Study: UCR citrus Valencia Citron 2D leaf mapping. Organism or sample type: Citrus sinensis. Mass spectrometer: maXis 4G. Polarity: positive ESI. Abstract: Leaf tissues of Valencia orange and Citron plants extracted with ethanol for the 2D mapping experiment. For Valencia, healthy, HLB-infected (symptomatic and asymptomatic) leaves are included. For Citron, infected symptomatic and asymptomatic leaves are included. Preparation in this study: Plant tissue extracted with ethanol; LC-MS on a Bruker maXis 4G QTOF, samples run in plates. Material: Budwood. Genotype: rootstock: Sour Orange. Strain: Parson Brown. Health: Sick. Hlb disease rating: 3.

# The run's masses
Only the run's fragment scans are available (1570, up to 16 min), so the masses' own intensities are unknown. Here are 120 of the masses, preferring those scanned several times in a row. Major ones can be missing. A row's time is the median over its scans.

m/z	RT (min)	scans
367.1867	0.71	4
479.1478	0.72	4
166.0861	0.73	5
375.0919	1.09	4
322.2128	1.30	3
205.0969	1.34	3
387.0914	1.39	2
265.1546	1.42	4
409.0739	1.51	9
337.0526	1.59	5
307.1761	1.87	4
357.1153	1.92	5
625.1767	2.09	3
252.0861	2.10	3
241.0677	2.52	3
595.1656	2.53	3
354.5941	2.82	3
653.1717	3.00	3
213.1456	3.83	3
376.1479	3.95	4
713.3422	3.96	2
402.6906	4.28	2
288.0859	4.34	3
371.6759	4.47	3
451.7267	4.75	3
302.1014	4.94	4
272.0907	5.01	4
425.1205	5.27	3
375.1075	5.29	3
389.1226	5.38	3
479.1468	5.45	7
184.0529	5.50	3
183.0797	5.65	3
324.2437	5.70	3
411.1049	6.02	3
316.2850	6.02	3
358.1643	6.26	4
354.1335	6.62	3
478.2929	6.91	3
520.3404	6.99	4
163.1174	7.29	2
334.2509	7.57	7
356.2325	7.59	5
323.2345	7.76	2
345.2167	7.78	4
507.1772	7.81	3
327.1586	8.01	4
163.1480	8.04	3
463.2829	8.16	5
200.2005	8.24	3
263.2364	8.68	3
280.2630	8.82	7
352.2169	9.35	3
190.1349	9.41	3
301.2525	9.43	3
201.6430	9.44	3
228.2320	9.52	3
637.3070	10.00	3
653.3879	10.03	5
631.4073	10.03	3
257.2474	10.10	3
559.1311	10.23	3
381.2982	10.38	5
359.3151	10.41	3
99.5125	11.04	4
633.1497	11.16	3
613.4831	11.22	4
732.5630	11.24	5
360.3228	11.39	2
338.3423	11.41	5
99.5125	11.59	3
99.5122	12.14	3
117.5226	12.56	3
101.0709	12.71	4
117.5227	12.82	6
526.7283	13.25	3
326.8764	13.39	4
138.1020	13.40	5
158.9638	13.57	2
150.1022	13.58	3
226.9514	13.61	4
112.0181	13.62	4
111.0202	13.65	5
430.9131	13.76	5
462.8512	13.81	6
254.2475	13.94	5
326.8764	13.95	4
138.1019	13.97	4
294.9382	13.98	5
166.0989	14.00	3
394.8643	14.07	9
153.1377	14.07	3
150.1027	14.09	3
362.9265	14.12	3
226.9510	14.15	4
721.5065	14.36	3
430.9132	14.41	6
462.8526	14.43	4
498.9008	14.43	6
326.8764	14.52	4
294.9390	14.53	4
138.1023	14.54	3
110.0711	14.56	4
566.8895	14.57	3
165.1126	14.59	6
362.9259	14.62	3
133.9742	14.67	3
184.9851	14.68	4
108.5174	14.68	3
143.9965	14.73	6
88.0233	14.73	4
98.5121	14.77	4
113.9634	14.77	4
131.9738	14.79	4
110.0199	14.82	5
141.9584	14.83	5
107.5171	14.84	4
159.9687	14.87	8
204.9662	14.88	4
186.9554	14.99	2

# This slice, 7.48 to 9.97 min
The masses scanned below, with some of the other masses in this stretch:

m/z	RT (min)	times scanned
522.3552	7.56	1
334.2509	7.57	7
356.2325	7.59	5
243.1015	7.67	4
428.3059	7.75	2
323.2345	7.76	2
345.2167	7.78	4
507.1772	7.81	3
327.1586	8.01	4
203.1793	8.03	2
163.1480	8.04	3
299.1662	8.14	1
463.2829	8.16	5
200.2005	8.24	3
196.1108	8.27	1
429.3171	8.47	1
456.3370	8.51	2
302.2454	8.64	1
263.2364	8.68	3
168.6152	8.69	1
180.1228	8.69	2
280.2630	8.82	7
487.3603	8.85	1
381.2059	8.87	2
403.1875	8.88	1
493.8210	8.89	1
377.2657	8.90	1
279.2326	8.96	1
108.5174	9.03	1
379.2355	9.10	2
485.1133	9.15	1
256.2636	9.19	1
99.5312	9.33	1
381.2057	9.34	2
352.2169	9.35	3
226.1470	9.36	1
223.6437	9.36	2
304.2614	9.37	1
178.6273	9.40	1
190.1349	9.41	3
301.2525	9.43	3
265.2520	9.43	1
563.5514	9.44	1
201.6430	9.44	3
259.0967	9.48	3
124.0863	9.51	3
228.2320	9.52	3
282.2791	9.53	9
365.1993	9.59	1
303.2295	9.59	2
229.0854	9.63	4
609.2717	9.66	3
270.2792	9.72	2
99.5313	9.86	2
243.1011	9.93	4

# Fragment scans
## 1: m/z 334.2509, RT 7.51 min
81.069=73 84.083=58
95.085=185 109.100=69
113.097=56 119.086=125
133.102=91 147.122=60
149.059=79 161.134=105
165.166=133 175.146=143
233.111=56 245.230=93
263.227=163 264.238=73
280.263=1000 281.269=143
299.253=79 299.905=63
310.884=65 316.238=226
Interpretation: Mass differences fit H2O to 316.238. Low-mass fragments fit 133.102 C10H13+, 119.086 C9H11+, 113.097 C7H13O+. Tentative formulas, best first: C18H37ClNO2+, score 0.10. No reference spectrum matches.

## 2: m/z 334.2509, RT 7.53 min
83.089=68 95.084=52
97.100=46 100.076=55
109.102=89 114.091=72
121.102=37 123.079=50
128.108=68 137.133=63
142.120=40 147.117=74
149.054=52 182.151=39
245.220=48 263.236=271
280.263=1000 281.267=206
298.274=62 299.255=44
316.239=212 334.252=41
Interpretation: Mass differences fit H2O to 316.239. Low-mass fragments fit 147.117 C11H15+, 137.133 C10H17+, 109.102 C8H13+. No formula scored well. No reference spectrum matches.

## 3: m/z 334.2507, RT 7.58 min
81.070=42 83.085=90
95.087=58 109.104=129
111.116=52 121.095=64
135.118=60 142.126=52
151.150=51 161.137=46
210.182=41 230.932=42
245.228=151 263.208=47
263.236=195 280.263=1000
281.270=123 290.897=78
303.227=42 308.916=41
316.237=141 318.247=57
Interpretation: Low-mass fragments fit 111.116 C8H15+, 83.085 C6H11+. No formula scored well. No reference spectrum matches.

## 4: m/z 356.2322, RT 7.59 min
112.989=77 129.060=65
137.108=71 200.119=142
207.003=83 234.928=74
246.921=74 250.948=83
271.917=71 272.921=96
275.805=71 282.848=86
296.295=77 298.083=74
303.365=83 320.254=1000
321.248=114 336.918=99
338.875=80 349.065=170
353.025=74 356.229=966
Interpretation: Mass differences fit HCl to 320.254. Low-mass fragments fit 137.108 C8H13N2+. No formula scored well. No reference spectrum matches.

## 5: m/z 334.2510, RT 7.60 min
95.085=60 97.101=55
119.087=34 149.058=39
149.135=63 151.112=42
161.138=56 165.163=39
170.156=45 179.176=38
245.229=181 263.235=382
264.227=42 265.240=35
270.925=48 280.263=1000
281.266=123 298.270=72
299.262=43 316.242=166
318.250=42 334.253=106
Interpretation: Mass differences fit H2O to 316.242. Low-mass fragments fit 97.101 C7H13+, 95.085 C7H11+. No formula scored well. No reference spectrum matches.

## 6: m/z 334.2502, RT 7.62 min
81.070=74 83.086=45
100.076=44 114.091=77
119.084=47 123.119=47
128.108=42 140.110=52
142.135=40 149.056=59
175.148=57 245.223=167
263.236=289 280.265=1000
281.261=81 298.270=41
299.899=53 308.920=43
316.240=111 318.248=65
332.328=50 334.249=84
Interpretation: Mass differences fit H2O to 316.240. Low-mass fragments fit 81.070 C6H9+. No formula scored well. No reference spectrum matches.

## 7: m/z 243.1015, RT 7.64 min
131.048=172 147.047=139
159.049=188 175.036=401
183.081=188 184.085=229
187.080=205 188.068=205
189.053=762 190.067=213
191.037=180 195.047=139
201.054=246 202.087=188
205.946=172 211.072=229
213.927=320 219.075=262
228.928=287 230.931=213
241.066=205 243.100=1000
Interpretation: Ion formula probably C15H15O3+.

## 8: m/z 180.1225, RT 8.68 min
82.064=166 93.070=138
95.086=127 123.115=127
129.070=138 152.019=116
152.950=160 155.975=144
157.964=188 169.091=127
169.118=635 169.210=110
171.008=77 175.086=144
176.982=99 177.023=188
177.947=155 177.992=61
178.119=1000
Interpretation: No formula scored well. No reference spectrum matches.

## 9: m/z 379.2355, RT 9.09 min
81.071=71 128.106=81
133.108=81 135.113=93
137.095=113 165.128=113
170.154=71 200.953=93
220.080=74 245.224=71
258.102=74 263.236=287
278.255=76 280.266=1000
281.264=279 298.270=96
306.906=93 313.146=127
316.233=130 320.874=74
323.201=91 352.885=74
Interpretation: Low-mass fragments fit 81.071 C6H9+. No formula scored well. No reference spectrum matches.

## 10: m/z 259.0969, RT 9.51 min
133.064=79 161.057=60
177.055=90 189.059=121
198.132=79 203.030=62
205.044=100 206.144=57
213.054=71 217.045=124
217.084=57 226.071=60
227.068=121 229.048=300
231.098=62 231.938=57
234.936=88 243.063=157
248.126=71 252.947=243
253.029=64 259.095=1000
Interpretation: Composition C15H15O4+; not identified further.

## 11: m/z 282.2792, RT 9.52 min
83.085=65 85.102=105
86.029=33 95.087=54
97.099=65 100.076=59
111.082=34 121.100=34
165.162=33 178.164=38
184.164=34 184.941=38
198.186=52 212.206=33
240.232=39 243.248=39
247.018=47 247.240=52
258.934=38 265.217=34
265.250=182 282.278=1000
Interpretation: Composition C18H36NO+; not identified further.

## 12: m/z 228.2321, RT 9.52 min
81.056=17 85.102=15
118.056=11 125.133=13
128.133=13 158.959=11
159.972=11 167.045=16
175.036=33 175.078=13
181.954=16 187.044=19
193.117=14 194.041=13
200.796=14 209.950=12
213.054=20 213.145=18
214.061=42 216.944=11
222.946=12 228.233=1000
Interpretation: Ion formula probably C14H30NO+. This scan alone may not settle the call.

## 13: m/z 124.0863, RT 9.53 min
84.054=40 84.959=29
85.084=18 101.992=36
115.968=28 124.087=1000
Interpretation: Ion formula probably C6H10N3+. This scan alone may not settle the call.

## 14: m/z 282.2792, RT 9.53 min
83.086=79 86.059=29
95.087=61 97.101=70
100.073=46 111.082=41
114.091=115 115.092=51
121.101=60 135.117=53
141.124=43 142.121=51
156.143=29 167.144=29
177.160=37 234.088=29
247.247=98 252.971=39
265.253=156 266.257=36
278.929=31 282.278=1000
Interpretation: Likely formula C18H35NO ([M+H]+, ion C18H36NO+).

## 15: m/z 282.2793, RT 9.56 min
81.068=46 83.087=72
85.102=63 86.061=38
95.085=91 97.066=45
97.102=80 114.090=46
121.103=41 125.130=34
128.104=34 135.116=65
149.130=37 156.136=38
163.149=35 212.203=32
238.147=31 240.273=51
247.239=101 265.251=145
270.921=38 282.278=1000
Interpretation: Tentatively the lipid FA 18:1 amide (C18H35NO, [M+H]+).

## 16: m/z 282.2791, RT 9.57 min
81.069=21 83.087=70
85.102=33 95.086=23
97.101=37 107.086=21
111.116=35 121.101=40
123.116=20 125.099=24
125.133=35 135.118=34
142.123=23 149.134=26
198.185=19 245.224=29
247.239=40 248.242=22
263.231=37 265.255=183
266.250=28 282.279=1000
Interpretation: Tentatively the lipid FA 18:1 amide (C18H35NO, [M+H]+).
Assigned peaks: 81.069 C6H9+; 85.102 C6H13+; 95.086 C7H11+; 97.101 C7H13+; 107.086 C8H11+; 111.116 C8H15+; 121.101 C9H13+; 123.116 C9H15+; 125.133 C9H17+; 135.118 C10H15+; 142.123 C8H16NO+; 198.185 C12H24NO+ (C6H12 lost); 265.255 C18H33O+ (NH3 lost); 266.250 C17H32NO+ (CH4 lost); 282.279 precursor

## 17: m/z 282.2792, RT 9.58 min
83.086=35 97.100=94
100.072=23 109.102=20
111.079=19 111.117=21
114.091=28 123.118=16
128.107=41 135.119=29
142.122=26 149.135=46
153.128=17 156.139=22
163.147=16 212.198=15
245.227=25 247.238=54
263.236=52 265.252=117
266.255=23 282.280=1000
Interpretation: Probably FA 18:1 amide, C18H35NO, as [M+H]+.
Assigned peaks: 83.086 C6H11+; 97.100 C7H13+; 109.102 C8H13+; 111.079 C7H11O+; 111.117 C8H15+; 114.091 C6H12NO+; 128.107 C7H14NO+; 142.122 C8H16NO+; 153.128 C10H17O+; 156.139 C9H18NO+; 265.252 C18H33O+ (NH3 lost); 282.280 precursor

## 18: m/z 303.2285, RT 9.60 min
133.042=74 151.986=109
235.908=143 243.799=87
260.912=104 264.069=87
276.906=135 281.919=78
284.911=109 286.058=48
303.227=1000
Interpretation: Composition C18H32NaO2+; not identified further. Another ion of the same compound would help confirm this.

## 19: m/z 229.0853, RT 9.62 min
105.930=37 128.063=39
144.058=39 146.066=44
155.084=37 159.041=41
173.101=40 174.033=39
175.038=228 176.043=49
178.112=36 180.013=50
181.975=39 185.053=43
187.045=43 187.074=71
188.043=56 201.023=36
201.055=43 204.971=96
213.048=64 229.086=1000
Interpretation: Ion formula probably C14H13O3+.

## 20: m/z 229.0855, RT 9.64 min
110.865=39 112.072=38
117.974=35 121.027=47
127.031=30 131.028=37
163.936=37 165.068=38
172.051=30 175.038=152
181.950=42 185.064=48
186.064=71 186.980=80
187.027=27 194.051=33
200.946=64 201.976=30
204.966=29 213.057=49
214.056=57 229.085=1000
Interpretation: Ion formula probably C14H13O3+.

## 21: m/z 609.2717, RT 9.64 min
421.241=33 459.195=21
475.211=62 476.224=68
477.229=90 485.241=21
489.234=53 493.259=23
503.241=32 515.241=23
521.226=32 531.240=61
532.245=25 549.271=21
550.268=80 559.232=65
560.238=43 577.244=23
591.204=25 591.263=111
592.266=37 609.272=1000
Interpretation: Ion formula probably C35H37N4O6+. Likely class: Tetrapyrroles and derivatives.
Candidates for C35H36N4O6 [M+H]+, with the chance of each: CCC1(C)C(=O)c2cc3[nH]c(cc4nc(c5c6[nH]c(cc1n2)c(C)c6C(=O)C5)C(CCC(=O)OC)C4C)c(C)c3C=CC(=O)O: 6%; CCC1(C)C(=O)c2cc3[nH]c4c(c5nc(cc6[nH]c(cc1n2)c(C=CC(=O)O)c6C)C(C)C5CCC(=O)OC)CC(=O)c4c3C: 5%; C=CC1=C(C)C2=NC13OC3c1[nH]c(c(CC)c1C)C=c1[nH]c3c(c1C)C(=O)C(C(=O)OC)C=3C1=NC(=C2)C(C)C1CCC(=O)O: 3%; other: 86%
Assigned peaks: 476.224 C32H30NO3+; 477.229 C30H29N4O2+; 489.234 C29H33N2O5+; 531.240 C33H31N4O3+ (C2H6O3 lost); 550.268 C34H36N3O4+ (CHNO2 lost); 559.232 C34H31N4O4+; 577.244 C34H33N4O5+ (CH4O lost); 591.263 C35H35N4O5+ (H2O lost); 609.272 precursor

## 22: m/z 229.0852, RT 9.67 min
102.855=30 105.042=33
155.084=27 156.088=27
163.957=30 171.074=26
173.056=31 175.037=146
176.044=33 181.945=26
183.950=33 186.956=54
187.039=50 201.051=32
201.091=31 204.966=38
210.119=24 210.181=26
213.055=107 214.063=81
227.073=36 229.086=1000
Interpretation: Ion formula probably C14H13O3+.

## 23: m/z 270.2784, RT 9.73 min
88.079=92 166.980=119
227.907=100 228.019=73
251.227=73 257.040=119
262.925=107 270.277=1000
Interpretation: Ion formula probably C17H36NO+. This scan alone may not settle the call.

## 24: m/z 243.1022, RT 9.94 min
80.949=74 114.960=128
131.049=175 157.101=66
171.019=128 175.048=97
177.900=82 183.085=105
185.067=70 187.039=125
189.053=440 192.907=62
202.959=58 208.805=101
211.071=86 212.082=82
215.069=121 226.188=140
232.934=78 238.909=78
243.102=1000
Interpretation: Ion formula probably C15H15O3+.

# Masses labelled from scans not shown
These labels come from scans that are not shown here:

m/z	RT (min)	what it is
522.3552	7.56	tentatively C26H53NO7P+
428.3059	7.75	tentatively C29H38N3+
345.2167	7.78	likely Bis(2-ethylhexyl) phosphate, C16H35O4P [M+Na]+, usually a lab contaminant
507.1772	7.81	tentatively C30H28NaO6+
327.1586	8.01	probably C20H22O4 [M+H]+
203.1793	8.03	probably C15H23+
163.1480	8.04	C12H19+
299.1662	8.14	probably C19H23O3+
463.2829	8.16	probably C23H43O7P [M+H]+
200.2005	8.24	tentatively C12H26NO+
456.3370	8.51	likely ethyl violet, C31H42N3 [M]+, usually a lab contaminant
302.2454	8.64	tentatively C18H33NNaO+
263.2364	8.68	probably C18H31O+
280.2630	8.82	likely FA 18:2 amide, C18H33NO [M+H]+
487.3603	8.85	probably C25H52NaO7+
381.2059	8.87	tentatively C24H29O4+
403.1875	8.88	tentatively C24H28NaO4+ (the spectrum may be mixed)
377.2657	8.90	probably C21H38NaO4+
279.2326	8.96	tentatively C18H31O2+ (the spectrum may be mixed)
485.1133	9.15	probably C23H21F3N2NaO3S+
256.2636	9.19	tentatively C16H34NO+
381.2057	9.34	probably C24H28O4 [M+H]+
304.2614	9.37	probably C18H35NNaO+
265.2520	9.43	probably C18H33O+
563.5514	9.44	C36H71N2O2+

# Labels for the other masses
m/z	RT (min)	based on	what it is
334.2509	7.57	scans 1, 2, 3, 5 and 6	not assigned
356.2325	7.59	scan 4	not assigned
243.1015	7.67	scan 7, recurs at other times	tentatively C15H15O3+ (perhaps background, or a peak's tail)
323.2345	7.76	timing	probably [M+H]+ of the molecule that gives 345.2167 (likely Bis(2-ethylhexyl) phosphate), usually a lab contaminant
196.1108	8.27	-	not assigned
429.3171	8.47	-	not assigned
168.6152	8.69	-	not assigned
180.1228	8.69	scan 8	not assigned
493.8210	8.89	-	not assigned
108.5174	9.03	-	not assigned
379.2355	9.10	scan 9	not assigned
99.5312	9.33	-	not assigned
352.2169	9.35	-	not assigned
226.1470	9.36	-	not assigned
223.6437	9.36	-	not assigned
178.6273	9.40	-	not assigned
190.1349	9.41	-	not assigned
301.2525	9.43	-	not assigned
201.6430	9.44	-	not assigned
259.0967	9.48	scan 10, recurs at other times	probably C15H15O4+ (perhaps background, or a peak's tail)
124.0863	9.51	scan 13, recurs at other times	tentatively C6H10N3+ (perhaps background, or a peak's tail)
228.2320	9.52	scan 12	tentatively C14H30NO+
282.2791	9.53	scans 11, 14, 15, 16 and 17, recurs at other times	likely FA 18:1 amide, C18H35NO [M+H]+, usually a lab contaminant (perhaps background, or a peak's tail)
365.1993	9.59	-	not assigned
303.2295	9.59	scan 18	probably C18H32NaO2+
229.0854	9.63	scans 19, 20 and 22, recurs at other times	tentatively C14H13O3+ (perhaps background, or a peak's tail)
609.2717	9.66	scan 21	tentatively C35H37N4O6+
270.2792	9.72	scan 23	tentatively C17H36NO+
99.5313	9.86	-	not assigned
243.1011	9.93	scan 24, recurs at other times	tentatively C15H15O3+ (perhaps background, or a peak's tail)

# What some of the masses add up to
- At 7.78 min, 2 masses probably come from one molecule, likely Bis(2-ethylhexyl) phosphate (C16H35O4P), usually a lab contaminant: 345.2167 [M+Na]+ and 323.2345 [M+H]+.